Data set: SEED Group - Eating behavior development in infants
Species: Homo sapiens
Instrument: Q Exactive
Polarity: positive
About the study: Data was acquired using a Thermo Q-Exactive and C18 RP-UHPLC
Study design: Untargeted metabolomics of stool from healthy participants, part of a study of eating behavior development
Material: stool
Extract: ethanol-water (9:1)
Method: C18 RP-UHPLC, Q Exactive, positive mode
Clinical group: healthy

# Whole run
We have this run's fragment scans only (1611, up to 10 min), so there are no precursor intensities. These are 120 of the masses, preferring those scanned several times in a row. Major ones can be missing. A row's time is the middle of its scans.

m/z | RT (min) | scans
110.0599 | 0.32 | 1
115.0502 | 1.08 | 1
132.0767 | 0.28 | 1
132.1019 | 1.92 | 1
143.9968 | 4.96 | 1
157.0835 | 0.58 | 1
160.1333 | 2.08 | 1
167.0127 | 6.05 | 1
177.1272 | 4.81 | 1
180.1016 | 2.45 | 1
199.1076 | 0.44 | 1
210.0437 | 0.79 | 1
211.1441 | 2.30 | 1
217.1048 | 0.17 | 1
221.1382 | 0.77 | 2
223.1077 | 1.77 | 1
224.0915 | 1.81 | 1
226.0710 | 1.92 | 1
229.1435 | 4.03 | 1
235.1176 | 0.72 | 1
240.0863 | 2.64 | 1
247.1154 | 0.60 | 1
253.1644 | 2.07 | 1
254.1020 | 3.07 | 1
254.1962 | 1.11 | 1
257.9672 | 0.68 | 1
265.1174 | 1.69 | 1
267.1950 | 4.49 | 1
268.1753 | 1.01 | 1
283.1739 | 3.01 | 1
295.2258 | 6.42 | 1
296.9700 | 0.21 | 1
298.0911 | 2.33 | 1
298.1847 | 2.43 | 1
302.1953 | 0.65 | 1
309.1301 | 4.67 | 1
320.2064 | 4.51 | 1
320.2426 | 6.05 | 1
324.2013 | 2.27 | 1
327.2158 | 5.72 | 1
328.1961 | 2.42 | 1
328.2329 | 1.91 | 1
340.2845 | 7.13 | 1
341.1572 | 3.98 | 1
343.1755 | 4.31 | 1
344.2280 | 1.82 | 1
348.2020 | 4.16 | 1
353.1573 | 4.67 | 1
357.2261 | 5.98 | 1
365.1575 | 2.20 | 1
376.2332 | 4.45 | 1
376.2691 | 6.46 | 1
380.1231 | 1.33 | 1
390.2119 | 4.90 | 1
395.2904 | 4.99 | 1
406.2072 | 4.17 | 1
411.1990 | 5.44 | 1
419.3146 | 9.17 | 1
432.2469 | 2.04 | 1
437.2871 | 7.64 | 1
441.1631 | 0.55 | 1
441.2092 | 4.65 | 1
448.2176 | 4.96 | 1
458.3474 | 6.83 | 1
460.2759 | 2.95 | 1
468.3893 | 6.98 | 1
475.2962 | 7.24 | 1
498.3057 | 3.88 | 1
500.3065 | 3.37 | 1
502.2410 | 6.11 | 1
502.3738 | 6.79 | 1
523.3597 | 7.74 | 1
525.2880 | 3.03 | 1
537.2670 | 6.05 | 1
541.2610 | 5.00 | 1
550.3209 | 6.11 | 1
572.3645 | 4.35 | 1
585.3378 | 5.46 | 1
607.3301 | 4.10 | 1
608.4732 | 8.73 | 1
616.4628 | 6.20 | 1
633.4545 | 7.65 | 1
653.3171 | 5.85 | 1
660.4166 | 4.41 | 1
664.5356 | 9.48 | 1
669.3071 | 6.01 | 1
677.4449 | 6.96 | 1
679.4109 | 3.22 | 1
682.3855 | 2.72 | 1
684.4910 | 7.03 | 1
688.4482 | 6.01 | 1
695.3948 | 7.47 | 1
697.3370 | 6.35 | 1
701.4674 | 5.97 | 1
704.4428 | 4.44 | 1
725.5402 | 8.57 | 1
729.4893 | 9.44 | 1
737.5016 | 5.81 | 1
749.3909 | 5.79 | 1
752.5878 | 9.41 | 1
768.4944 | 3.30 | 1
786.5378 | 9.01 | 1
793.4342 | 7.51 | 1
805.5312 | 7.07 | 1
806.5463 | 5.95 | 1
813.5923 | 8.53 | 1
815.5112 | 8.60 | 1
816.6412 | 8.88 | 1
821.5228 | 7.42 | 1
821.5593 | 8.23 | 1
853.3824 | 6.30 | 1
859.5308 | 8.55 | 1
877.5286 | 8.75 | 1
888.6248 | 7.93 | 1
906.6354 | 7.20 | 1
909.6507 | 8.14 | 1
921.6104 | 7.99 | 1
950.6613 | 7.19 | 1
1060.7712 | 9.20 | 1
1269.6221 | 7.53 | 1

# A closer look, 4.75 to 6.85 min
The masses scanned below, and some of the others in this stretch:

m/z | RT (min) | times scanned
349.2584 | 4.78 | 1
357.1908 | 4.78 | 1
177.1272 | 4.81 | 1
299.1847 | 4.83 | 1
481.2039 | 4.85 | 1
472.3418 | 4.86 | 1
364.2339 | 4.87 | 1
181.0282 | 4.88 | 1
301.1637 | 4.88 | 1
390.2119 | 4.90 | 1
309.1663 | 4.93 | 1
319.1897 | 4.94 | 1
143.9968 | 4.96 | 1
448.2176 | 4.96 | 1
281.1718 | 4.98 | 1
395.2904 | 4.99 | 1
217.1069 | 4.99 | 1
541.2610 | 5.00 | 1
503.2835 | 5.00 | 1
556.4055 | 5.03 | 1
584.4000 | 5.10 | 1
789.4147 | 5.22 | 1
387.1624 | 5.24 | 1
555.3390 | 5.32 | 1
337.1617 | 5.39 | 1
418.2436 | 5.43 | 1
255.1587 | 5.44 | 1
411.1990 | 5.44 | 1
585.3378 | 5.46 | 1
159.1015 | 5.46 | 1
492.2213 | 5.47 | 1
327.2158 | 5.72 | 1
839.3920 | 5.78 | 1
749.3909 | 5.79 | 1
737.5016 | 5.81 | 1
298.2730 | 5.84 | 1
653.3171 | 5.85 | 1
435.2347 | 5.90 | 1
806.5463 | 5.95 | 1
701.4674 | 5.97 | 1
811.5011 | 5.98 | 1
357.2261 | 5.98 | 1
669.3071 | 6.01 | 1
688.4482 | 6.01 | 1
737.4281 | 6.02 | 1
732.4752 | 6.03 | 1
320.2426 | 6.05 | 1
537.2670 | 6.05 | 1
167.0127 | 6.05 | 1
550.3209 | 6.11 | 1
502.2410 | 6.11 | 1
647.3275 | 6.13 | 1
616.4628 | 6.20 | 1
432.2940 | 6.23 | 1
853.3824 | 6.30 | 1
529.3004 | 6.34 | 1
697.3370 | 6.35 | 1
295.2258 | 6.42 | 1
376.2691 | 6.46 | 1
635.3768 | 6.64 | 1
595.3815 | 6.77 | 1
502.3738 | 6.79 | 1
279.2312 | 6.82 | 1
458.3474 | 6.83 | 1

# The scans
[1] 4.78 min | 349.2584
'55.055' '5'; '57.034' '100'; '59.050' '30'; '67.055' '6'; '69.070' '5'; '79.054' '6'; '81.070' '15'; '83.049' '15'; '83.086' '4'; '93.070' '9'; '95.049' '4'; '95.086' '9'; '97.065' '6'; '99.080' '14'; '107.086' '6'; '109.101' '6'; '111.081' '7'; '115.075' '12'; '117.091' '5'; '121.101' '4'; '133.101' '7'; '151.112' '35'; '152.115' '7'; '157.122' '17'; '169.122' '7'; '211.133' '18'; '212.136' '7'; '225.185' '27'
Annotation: Best ion formula, uncertain: C18H37O6+.
Peaks:
169.122 C10H17O2+
157.122 C9H17O2+ loss of C9H20O4
151.112 C10H15O+
121.101 C9H13+
117.091 C6H13O2+
115.075 C6H11O2+
111.081 C7H11O+
109.101 C8H13+
107.086 C8H11+
99.080 C6H11O+
97.065 C6H9O+
95.086 C7H11+
95.049 C6H7O+
93.070 C7H9+
83.086 C6H11+
83.049 C5H7O+
81.070 C6H9+
79.054 C6H7+
69.070 C5H9+
67.055 C5H7+
59.050 C3H7O+
57.034 C3H5O+
55.055 C4H7+
Candidates for C18H36O6 [M+H]+, with the chance of each:
0.20 C=CCOCC(C)OCC(C)OCC(C)OCC(C)OCC(C)O
0.15 C=CCOC(C)COC(C)COC(C)COC(C)COC(C)CO
0.08 C=CCOCCCOCCCOCCCOCCCOCC(C)O
0.57 not listed

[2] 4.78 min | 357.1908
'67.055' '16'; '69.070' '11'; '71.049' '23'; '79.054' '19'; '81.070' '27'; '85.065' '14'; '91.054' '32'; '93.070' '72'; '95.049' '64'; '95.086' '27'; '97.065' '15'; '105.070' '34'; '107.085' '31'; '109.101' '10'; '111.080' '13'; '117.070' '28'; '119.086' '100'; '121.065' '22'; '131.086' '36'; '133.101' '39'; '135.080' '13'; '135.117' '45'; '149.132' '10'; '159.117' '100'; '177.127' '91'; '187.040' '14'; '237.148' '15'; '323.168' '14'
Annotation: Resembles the [M+H]+ spectrum of a known compound (CC1=C(CCC(C)OC2OC(CO)C(O)C(O)C2O)C(C)(C)CC(=O)C1, m/z 373.2221); the precursor differs by -CH4. Likely C18H28O7, observed as [M+H]+. The scaffold is a hypothesis.
Peaks:
177.127 C12H17O+ loss of C6H12O6
159.117 C12H15+ loss of C6H14O7
149.132 C11H17+
135.117 C10H15+
135.080 C9H11O+
131.086 C10H11+
121.065 C8H9O+
119.086 C9H11+
117.070 C9H9+
111.080 C7H11O+
109.101 C8H13+
107.085 C8H11+
105.070 C8H9+
97.065 C6H9O+
95.086 C7H11+
95.049 C6H7O+
93.070 C7H9+
91.054 C7H7+
85.065 C5H9O+
81.070 C6H9+
79.054 C6H7+
67.055 C5H7+

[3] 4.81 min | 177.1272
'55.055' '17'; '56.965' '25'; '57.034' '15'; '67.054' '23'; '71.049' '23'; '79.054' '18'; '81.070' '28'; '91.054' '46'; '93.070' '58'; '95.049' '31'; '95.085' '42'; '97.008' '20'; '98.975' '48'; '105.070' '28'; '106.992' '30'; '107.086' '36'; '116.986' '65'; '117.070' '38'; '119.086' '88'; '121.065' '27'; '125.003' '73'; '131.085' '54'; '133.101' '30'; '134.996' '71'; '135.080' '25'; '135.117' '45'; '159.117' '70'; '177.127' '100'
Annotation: The ion is C12H17O+.
Peaks:
177.127 C12H17O+ (precursor)
159.117 C12H15+ loss of H2O
135.117 C10H15+ loss of C2H2O
135.080 C9H11O+ loss of C3H6
131.085 C10H11+ loss of C2H6O
121.065 C8H9O+ loss of C4H8
119.086 C9H11+ loss of C3H6O
117.070 C9H9+ loss of C3H8O
107.086 C8H11+ loss of C4H6O
105.070 C8H9+ loss of C4H8O
95.085 C7H11+ loss of C5H6O
95.049 C6H7O+ loss of C6H10
93.070 C7H9+ loss of C5H8O
91.054 C7H7+ loss of C5H10O
81.070 C6H9+ loss of C6H8O
79.054 C6H7+ loss of C6H10O
71.049 C4H7O+ loss of C8H10
67.054 C5H7+ loss of C7H10O
57.034 C3H5O+ loss of C9H12
55.055 C4H7+ loss of C8H10O

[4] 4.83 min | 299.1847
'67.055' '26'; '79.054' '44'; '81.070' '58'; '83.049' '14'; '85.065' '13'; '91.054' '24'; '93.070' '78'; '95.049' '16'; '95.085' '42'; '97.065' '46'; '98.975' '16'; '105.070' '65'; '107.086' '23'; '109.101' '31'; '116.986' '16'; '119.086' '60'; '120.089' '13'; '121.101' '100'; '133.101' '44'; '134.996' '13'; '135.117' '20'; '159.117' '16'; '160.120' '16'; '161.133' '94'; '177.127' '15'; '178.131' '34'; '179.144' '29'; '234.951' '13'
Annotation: C16H27O5+; most likely C16H26O5 as [M+H]+. No structure assigned.
Peaks:
179.144 C12H19O+ loss of C4H8O4
177.127 C12H17O+ loss of C4H10O4
161.133 C12H17+ loss of C4H10O5
159.117 C12H15+
135.117 C10H15+ loss of C6H12O5
121.101 C9H13+ loss of C7H14O5
119.086 C9H11+ loss of C7H16O5
109.101 C8H13+ loss of C8H14O5
107.086 C8H11+ loss of C8H16O5
105.070 C8H9+ loss of C8H18O5
97.065 C6H9O+
95.085 C7H11+
95.049 C6H7O+
93.070 C7H9+
91.054 C7H7+
85.065 C5H9O+
83.049 C5H7O+
81.070 C6H9+
79.054 C6H7+
67.055 C5H7+

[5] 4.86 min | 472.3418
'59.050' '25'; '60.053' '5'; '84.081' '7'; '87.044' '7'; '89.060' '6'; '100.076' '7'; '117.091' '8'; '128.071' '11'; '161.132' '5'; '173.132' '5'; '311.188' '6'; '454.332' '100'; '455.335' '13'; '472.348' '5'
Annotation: Best ion formula, uncertain: C29H46NO4+.
Peaks:
454.332 C29H44NO3+ loss of H2O
173.132 C13H17+
161.132 C12H17+
128.071 C6H10NO2+
117.091 C6H13O2+
100.076 C5H10NO+
87.044 C4H7O2+
84.081 C5H10N+
59.050 C3H7O+

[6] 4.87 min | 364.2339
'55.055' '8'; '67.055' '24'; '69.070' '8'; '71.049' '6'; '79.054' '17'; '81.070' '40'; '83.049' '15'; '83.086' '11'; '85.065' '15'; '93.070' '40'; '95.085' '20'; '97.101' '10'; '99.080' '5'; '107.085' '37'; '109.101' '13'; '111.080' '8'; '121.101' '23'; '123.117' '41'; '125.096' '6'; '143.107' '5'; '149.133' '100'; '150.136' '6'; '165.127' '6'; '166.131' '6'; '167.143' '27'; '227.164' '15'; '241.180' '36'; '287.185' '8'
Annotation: C17H34NO7+; most likely C17H30O7 as [M+NH4]+. No structure assigned.
Peaks:
287.185 C15H27O5+ loss of C2H7NO2
241.180 C14H25O3+ loss of C3H9NO4
227.164 C13H23O3+ loss of C4H11NO4
167.143 C11H19O+ loss of C6H15NO6
165.127 C11H17O+
149.133 C11H17+
143.107 C8H15O2+
125.096 C8H13O+
123.117 C9H15+
121.101 C9H13+
111.080 C7H11O+
109.101 C8H13+
107.085 C8H11+
99.080 C6H11O+
97.101 C7H13+
95.085 C7H11+
93.070 C7H9+
85.065 C5H9O+
83.086 C6H11+
83.049 C5H7O+
81.070 C6H9+
79.054 C6H7+
71.049 C4H7O+
69.070 C5H9+
67.055 C5H7+
55.055 C4H7+

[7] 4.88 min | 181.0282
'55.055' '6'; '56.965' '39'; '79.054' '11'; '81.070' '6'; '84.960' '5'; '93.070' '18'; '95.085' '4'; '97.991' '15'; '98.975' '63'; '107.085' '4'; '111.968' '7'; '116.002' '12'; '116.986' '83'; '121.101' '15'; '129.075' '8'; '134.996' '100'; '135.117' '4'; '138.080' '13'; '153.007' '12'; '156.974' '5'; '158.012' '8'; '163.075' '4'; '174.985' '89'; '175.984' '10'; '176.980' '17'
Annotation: Fragments with one fitting formula: 55.055 C4H7+. No formula scored well. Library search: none.

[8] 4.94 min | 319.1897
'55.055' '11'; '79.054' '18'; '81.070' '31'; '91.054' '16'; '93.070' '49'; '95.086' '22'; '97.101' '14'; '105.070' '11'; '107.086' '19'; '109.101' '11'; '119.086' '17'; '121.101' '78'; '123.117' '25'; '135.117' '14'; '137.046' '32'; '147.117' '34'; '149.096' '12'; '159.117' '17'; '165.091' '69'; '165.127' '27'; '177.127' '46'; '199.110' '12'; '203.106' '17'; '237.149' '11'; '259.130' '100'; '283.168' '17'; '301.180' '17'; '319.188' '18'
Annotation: The ion is C19H27O4+.
Peaks:
319.188 C19H27O4+ (precursor)
301.180 C19H25O3+ loss of H2O
283.168 C19H23O2+ loss of 2 H2O
237.149 C14H21O3+ loss of C5H6O
203.106 C13H15O2+ loss of C6H12O2
177.127 C12H17O+ loss of C7H10O3
165.127 C11H17O+ loss of C8H10O3
165.091 C10H13O2+ loss of C9H14O2
159.117 C12H15+ loss of C7H12O4
149.096 C10H13O+ loss of C9H14O3
147.117 C11H15+ loss of C8H12O4
135.117 C10H15+ loss of C9H12O4
123.117 C9H15+ loss of C10H12O4
121.101 C9H13+ loss of C10H14O4
119.086 C9H11+
109.101 C8H13+
107.086 C8H11+
105.070 C8H9+
97.101 C7H13+
95.086 C7H11+
93.070 C7H9+
91.054 C7H7+
81.070 C6H9+
79.054 C6H7+
55.055 C4H7+

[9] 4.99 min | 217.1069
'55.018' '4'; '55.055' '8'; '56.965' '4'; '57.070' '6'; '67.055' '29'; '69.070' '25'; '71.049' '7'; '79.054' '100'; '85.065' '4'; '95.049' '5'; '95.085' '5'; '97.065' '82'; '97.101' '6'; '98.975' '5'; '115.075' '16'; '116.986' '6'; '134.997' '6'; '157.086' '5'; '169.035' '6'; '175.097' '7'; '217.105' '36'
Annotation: Best ion formula, uncertain: C10H17O5+. This spectrum alone may not be enough to confirm it.
Peaks:
217.105 C10H17O5+ (precursor)
175.097 C8H15O4+ loss of C2H2O
157.086 C8H13O3+ loss of C2H4O2
115.075 C6H11O2+ loss of C4H6O3
97.101 C7H13+ loss of C3H4O5
97.065 C6H9O+ loss of C4H8O4
95.085 C7H11+ loss of C3H6O5
95.049 C6H7O+ loss of C4H10O4
85.065 C5H9O+ loss of C5H8O4
79.054 C6H7+ loss of C4H10O5
71.049 C4H7O+ loss of C6H10O4
69.070 C5H9+ loss of C5H8O5
67.055 C5H7+ loss of C5H10O5
57.070 C4H9+ loss of C6H8O5
55.055 C4H7+ loss of C6H10O5
55.018 C3H3O+ loss of C7H14O4

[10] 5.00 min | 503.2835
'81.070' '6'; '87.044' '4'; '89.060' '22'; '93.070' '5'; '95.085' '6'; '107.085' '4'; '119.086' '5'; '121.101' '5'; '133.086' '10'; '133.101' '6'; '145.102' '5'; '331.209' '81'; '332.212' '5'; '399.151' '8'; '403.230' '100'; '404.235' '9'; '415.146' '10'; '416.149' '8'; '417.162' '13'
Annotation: Fragments with one fitting formula: 145.102 C11H13+, 95.085 C7H11+, 89.060 C4H9O2+, 81.070 C6H9+. Commonly read as 89.060 (polyethylene glycol unit), though other structures fit. No formula scored well. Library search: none.

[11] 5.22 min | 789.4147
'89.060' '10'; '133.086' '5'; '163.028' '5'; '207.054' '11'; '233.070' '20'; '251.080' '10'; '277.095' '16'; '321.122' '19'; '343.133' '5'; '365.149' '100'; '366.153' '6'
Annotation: Fragments with one fitting formula: 89.060 C4H9O2+. No formula scored well. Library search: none.

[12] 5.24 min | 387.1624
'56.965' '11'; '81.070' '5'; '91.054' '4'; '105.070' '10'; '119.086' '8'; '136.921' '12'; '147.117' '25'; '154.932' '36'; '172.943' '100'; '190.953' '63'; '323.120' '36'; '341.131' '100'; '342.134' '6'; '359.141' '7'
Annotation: Fragments with one fitting formula: 147.117 C11H15+, 119.086 C9H11+, 105.070 C8H9+. No formula scored well. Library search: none.

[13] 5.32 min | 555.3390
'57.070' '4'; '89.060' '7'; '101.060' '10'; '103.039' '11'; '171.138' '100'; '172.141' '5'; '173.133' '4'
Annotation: Fragments with one fitting formula: 171.138 C10H19O2+, 103.039 C4H7O3+, 101.060 C5H9O2+, 89.060 C4H9O2+. Tentative formulas, best first: C26H51O12+ 0.17. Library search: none.

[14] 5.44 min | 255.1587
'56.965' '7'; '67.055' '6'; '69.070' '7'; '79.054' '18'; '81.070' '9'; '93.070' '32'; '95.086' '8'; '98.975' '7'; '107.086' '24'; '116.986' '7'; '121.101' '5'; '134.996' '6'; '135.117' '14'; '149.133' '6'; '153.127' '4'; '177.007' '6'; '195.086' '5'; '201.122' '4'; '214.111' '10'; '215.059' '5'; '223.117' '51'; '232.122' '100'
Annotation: Best ion formula, uncertain: C14H23O4+. Much of the strong signal is not assigned to this ion.

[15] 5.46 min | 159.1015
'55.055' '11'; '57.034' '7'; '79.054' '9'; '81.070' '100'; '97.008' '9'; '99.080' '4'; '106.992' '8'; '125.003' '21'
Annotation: C8H15O3+; most likely C8H14O3 as [M+H]+. No structure assigned.
Peaks:
99.080 C6H11O+ loss of C2H4O2
81.070 C6H9+ loss of C2H6O3
79.054 C6H7+
57.034 C3H5O+ loss of C5H10O2
55.055 C4H7+ loss of C4H8O3
Candidates for C8H14O3 [M+H]+, with the chance of each:
0.06 [(1R,2S)-2-hydroxy-2-methylcyclopentyl] acetate, CC(=O)OC1CCCC1(C)O
0.05 2-(1-hydroxycyclobutyl)ethyl acetate, CC(=O)OCCC1(O)CCC1
0.03 CC(=O)OC1C(C)CCC1O (in silico)
0.86 not listed

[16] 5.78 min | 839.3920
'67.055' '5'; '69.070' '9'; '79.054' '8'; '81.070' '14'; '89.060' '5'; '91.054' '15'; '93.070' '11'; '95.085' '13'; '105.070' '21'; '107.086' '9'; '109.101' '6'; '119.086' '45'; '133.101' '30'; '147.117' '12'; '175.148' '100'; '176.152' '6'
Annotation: Fragments with one fitting formula: 147.117 C11H15+, 119.086 C9H11+, 109.101 C8H13+, 107.086 C8H11+, 105.070 C8H9+, 95.085 C7H11+, 93.070 C7H9+, 91.054 C7H7+, 81.070 C6H9+, 79.054 C6H7+, 69.070 C5H9+, 67.055 C5H7+. Commonly read as 91.054 (benzyl or tropylium), though other structures fit. No formula scored well. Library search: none.

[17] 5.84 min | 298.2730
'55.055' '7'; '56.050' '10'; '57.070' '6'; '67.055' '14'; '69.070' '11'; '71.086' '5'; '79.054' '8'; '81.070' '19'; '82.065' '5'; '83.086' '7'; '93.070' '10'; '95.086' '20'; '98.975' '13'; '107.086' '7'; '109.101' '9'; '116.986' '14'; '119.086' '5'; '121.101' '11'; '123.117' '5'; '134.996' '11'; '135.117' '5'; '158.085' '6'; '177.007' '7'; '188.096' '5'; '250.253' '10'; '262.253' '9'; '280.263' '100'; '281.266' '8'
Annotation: A weak lead: SPB 18:2;O2, C18H35NO2, [M+H]+.
Peaks:
280.263 C18H34NO+ loss of H2O
262.253 C18H32N+ loss of 2 H2O
250.253 C17H32N+ loss of CH4O2
135.117 C10H15+
123.117 C9H15+ loss of C9H21NO2
121.101 C9H13+
119.086 C9H11+
109.101 C8H13+ loss of C10H23NO2
107.086 C8H11+
95.086 C7H11+
93.070 C7H9+
83.086 C6H11+
82.065 C5H8N+
81.070 C6H9+
79.054 C6H7+
71.086 C5H11+
69.070 C5H9+
67.055 C5H7+
57.070 C4H9+
56.050 C3H6N+
55.055 C4H7+

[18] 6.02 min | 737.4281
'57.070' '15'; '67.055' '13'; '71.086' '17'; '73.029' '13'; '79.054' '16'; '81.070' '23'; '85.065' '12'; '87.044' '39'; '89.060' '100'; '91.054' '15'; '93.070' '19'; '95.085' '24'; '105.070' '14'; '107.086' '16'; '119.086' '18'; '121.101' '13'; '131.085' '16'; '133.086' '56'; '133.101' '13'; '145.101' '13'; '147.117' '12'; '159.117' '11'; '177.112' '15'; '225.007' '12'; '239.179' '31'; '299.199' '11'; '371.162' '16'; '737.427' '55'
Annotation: [M+Na]+ of C34H66O15; best candidate, uncertain: CCCCCCCCCC(=O)OCCOCCOCCOCCOCCOCCOCCOCCOCCOCCOCCOCC(=O)O. Likely class: Carboxylic acids and derivatives. This ion alone may not settle the call.
Peaks:
737.427 C34H66NaO15+ (precursor)
239.179 C18H23+
177.112 C8H17O4+
159.117 C12H15+
147.117 C11H15+
145.101 C11H13+
131.085 C10H11+
121.101 C9H13+
119.086 C9H11+
107.086 C8H11+
105.070 C8H9+
95.085 C7H11+
93.070 C7H9+
91.054 C7H7+
89.060 C4H9O2+
87.044 C4H7O2+
85.065 C5H9O+
81.070 C6H9+
79.054 C6H7+
73.029 C3H5O2+
71.086 C5H11+
67.055 C5H7+
57.070 C4H9+

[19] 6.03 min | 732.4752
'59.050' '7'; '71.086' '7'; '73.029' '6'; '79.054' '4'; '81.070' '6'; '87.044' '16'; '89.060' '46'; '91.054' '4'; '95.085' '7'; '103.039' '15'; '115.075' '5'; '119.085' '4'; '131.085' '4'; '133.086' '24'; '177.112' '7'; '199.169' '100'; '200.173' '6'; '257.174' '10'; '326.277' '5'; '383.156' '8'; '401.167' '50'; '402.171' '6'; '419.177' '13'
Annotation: Comes out with scan 18, and together they fit one molecule, C34H66O15, as [M+Na]+ there and [M+NH4]+ here. [M+NH4]+ of C34H66O15; best candidate, uncertain: CCCCCCCCCC(=O)OCCOCCOCCOCCOCCOCCOCCOCCOCCOCCOCCOCC(=O)O.
Peaks:
419.177 C15H31O13+
401.167 C15H29O12+
383.156 C15H27O11+
257.174 C14H25O4+
199.169 C12H23O2+
177.112 C8H17O4+
131.085 C10H11+
119.085 C9H11+
115.075 C6H11O2+
103.039 C4H7O3+
95.085 C7H11+
91.054 C7H7+
89.060 C4H9O2+
87.044 C4H7O2+
81.070 C6H9+
79.054 C6H7+
73.029 C3H5O2+
71.086 C5H11+
59.050 C3H7O+
Candidates for C34H66O15 [M+NH4]+, with the chance of each:
0.51 CCCCCCCCCC(=O)OCCOCCOCCOCCOCCOCCOCCOCCOCCOCCOCCOCC(=O)O
0.05 CCCCCCCCCC(=O)OCCOC(=O)COCCOCCOCCOCCOCCOCCOCCOCCOCCOCCO (in silico)
0.44 not listed

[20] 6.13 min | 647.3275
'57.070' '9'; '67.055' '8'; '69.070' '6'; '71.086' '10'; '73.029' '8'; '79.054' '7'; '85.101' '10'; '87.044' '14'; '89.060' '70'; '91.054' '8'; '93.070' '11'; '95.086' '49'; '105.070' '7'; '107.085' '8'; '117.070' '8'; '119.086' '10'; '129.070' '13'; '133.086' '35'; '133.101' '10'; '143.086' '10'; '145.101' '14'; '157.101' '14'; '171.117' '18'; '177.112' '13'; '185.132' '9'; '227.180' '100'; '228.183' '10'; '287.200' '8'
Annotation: Tentative formulas, best first: C31H51O14+ 0.74. The first would be C31H50O14 as [M+H]+. Under C31H51O14+: assigned ions: 287.200 C19H27O2+, 227.180 C17H23+, 185.132 C14H17+, 177.112 C8H17O4+, 171.117 C13H15+, 157.101 C12H13+, 145.101 C11H13+, 143.086 C11H11+, 129.070 C10H9+, 119.086 C9H11+, 117.070 C9H9+, 107.085 C8H11+, 105.070 C8H9+, 95.086 C7H11+, 93.070 C7H9+, 91.054 C7H7+, 89.060 C4H9O2+, 87.044 C4H7O2+, 85.101 C6H13+, 79.054 C6H7+, 73.029 C3H5O2+, 71.086 C5H11+, 69.070 C5H9+, 67.055 C5H7+, 57.070 C4H9+. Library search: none.

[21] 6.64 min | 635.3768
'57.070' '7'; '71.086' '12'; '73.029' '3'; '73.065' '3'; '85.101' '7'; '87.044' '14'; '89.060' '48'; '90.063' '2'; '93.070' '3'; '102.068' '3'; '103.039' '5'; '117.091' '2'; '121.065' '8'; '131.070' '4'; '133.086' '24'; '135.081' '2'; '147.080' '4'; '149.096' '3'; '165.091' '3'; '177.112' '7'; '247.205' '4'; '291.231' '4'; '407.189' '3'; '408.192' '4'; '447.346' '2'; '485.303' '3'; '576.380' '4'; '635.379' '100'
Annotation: Best ion formula, uncertain: C33H56NaO10+. This ion alone may not settle the call.
Peaks:
635.379 C33H56NaO10+ (precursor)
407.189 C16H32NaO10+
291.231 C19H31O2+
247.205 C17H27O+
177.112 C8H17O4+
165.091 C10H13O2+
149.096 C10H13O+
147.080 C10H11O+
135.081 C9H11O+
131.070 C6H11O3+
121.065 C8H9O+
117.091 C6H13O2+
103.039 C4H7O3+
93.070 C7H9+
89.060 C4H9O2+
87.044 C4H7O2+
85.101 C6H13+
73.065 C4H9O+
73.029 C3H5O2+
71.086 C5H11+
57.070 C4H9+

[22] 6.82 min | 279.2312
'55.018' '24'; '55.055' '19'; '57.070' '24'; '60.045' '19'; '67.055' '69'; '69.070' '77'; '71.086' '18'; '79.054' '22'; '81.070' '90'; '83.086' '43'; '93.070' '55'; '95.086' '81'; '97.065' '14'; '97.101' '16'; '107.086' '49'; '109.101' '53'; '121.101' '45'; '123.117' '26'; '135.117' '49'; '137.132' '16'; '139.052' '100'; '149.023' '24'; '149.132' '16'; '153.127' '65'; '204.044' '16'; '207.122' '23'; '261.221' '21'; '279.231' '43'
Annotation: The ion is C18H31O2+.
Peaks:
279.231 C18H31O2+ (precursor)
261.221 C18H29O+ loss of H2O
153.127 C10H17O+ loss of C8H14O
149.132 C11H17+ loss of C7H14O2
137.132 C10H17+ loss of C8H14O2
135.117 C10H15+ loss of C8H16O2
123.117 C9H15+ loss of C9H16O2
121.101 C9H13+ loss of C9H18O2
109.101 C8H13+ loss of C10H18O2
107.086 C8H11+ loss of C10H20O2
97.101 C7H13+ loss of C11H18O2
97.065 C6H9O+ loss of C12H22O
95.086 C7H11+ loss of C11H20O2
93.070 C7H9+ loss of C11H22O2
83.086 C6H11+ loss of C12H20O2
81.070 C6H9+ loss of C12H22O2
79.054 C6H7+
71.086 C5H11+
69.070 C5H9+
67.055 C5H7+
57.070 C4H9+
55.055 C4H7+
55.018 C3H3O+

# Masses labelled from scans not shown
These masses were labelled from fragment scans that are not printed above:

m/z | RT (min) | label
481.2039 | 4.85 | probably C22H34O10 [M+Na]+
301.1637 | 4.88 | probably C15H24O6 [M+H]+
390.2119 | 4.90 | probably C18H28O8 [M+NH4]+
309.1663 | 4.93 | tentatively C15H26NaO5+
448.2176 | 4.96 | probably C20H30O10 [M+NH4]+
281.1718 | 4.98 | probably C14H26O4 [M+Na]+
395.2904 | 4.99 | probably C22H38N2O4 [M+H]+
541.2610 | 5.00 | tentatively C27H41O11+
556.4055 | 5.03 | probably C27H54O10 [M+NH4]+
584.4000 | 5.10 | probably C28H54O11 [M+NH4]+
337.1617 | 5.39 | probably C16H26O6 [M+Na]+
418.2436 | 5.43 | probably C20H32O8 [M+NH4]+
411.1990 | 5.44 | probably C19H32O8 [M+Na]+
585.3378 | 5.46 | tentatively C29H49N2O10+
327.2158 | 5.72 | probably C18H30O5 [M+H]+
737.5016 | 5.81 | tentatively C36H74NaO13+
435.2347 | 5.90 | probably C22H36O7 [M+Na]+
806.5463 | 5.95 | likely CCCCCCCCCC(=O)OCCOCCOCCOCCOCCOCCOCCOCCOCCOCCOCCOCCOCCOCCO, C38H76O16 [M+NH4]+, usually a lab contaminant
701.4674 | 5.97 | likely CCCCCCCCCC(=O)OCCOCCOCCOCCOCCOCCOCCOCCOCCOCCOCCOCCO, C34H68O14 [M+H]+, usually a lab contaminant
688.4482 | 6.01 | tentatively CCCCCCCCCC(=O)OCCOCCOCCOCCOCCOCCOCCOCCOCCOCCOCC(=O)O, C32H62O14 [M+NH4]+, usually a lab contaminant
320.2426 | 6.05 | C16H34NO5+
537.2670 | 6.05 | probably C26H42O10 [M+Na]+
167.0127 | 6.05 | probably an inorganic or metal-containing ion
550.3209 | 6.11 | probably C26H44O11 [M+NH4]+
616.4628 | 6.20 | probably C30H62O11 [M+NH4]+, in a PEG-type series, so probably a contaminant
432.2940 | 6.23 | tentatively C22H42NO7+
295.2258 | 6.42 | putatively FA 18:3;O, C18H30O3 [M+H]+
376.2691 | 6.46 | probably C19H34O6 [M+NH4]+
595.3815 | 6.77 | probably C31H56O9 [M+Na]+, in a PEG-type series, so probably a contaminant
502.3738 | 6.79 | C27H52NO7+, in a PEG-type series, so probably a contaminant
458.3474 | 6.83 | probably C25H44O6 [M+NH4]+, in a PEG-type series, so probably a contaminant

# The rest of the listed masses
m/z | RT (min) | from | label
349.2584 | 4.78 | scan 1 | tentatively C18H37O6+
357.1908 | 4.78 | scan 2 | probably C18H28O7 [M+H]+
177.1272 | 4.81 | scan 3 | C12H17O+
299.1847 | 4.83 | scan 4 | probably C16H26O5 [M+H]+
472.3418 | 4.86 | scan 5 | tentatively C29H46NO4+
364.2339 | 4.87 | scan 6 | probably C17H30O7 [M+NH4]+
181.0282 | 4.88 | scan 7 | unknown
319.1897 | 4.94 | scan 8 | C19H27O4+
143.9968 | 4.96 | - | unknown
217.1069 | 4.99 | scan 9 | tentatively C10H17O5+
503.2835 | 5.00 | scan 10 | unknown
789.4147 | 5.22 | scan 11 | unknown
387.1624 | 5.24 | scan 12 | unknown
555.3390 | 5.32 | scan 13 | unknown
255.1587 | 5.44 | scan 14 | tentatively C14H23O4+ (the spectrum may be mixed)
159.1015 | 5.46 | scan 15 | probably C8H14O3 [M+H]+
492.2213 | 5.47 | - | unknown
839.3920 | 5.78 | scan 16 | unknown
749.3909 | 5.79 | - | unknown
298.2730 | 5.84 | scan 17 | tentatively SPB 18:2;O2, C18H35NO2 [M+H]+
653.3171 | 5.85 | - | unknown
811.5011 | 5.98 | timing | probably [M+Na]+ of the molecule that gives 806.5463 (C38H76O16), usually a lab contaminant
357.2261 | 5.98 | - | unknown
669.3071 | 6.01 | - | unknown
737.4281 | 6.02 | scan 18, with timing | probably [M+Na]+ of the molecule that gives 732.4752 (C34H66O15), usually a lab contaminant
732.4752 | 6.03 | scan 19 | tentatively CCCCCCCCCC(=O)OCCOCCOCCOCCOCCOCCOCCOCCOCCOCCOCCOCC(=O)O, C34H66O15 [M+NH4]+, usually a lab contaminant
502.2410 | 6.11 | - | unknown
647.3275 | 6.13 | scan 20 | unknown
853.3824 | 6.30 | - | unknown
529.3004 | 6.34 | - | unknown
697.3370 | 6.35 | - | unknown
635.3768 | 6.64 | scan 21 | tentatively C33H56NaO10+
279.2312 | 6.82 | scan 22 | C18H31O2+

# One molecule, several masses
- At 5.95 min, 2 masses probably come from one molecule, likely CCCCCCCCCC(=O)OCCOCCOCCOCCOCCOCCOCCOCCOCCOCCOCCOCCOCCOCCO (C38H76O16), usually a lab contaminant: 806.5463 [M+NH4]+ and 811.5011 [M+Na]+.
- At 6.03 min, 2 masses probably come from one molecule, tentatively CCCCCCCCCC(=O)OCCOCCOCCOCCOCCOCCOCCOCCOCCOCCOCCOCC(=O)O (C34H66O15), usually a lab contaminant: 732.4752 [M+NH4]+ and 737.4281 [M+Na]+.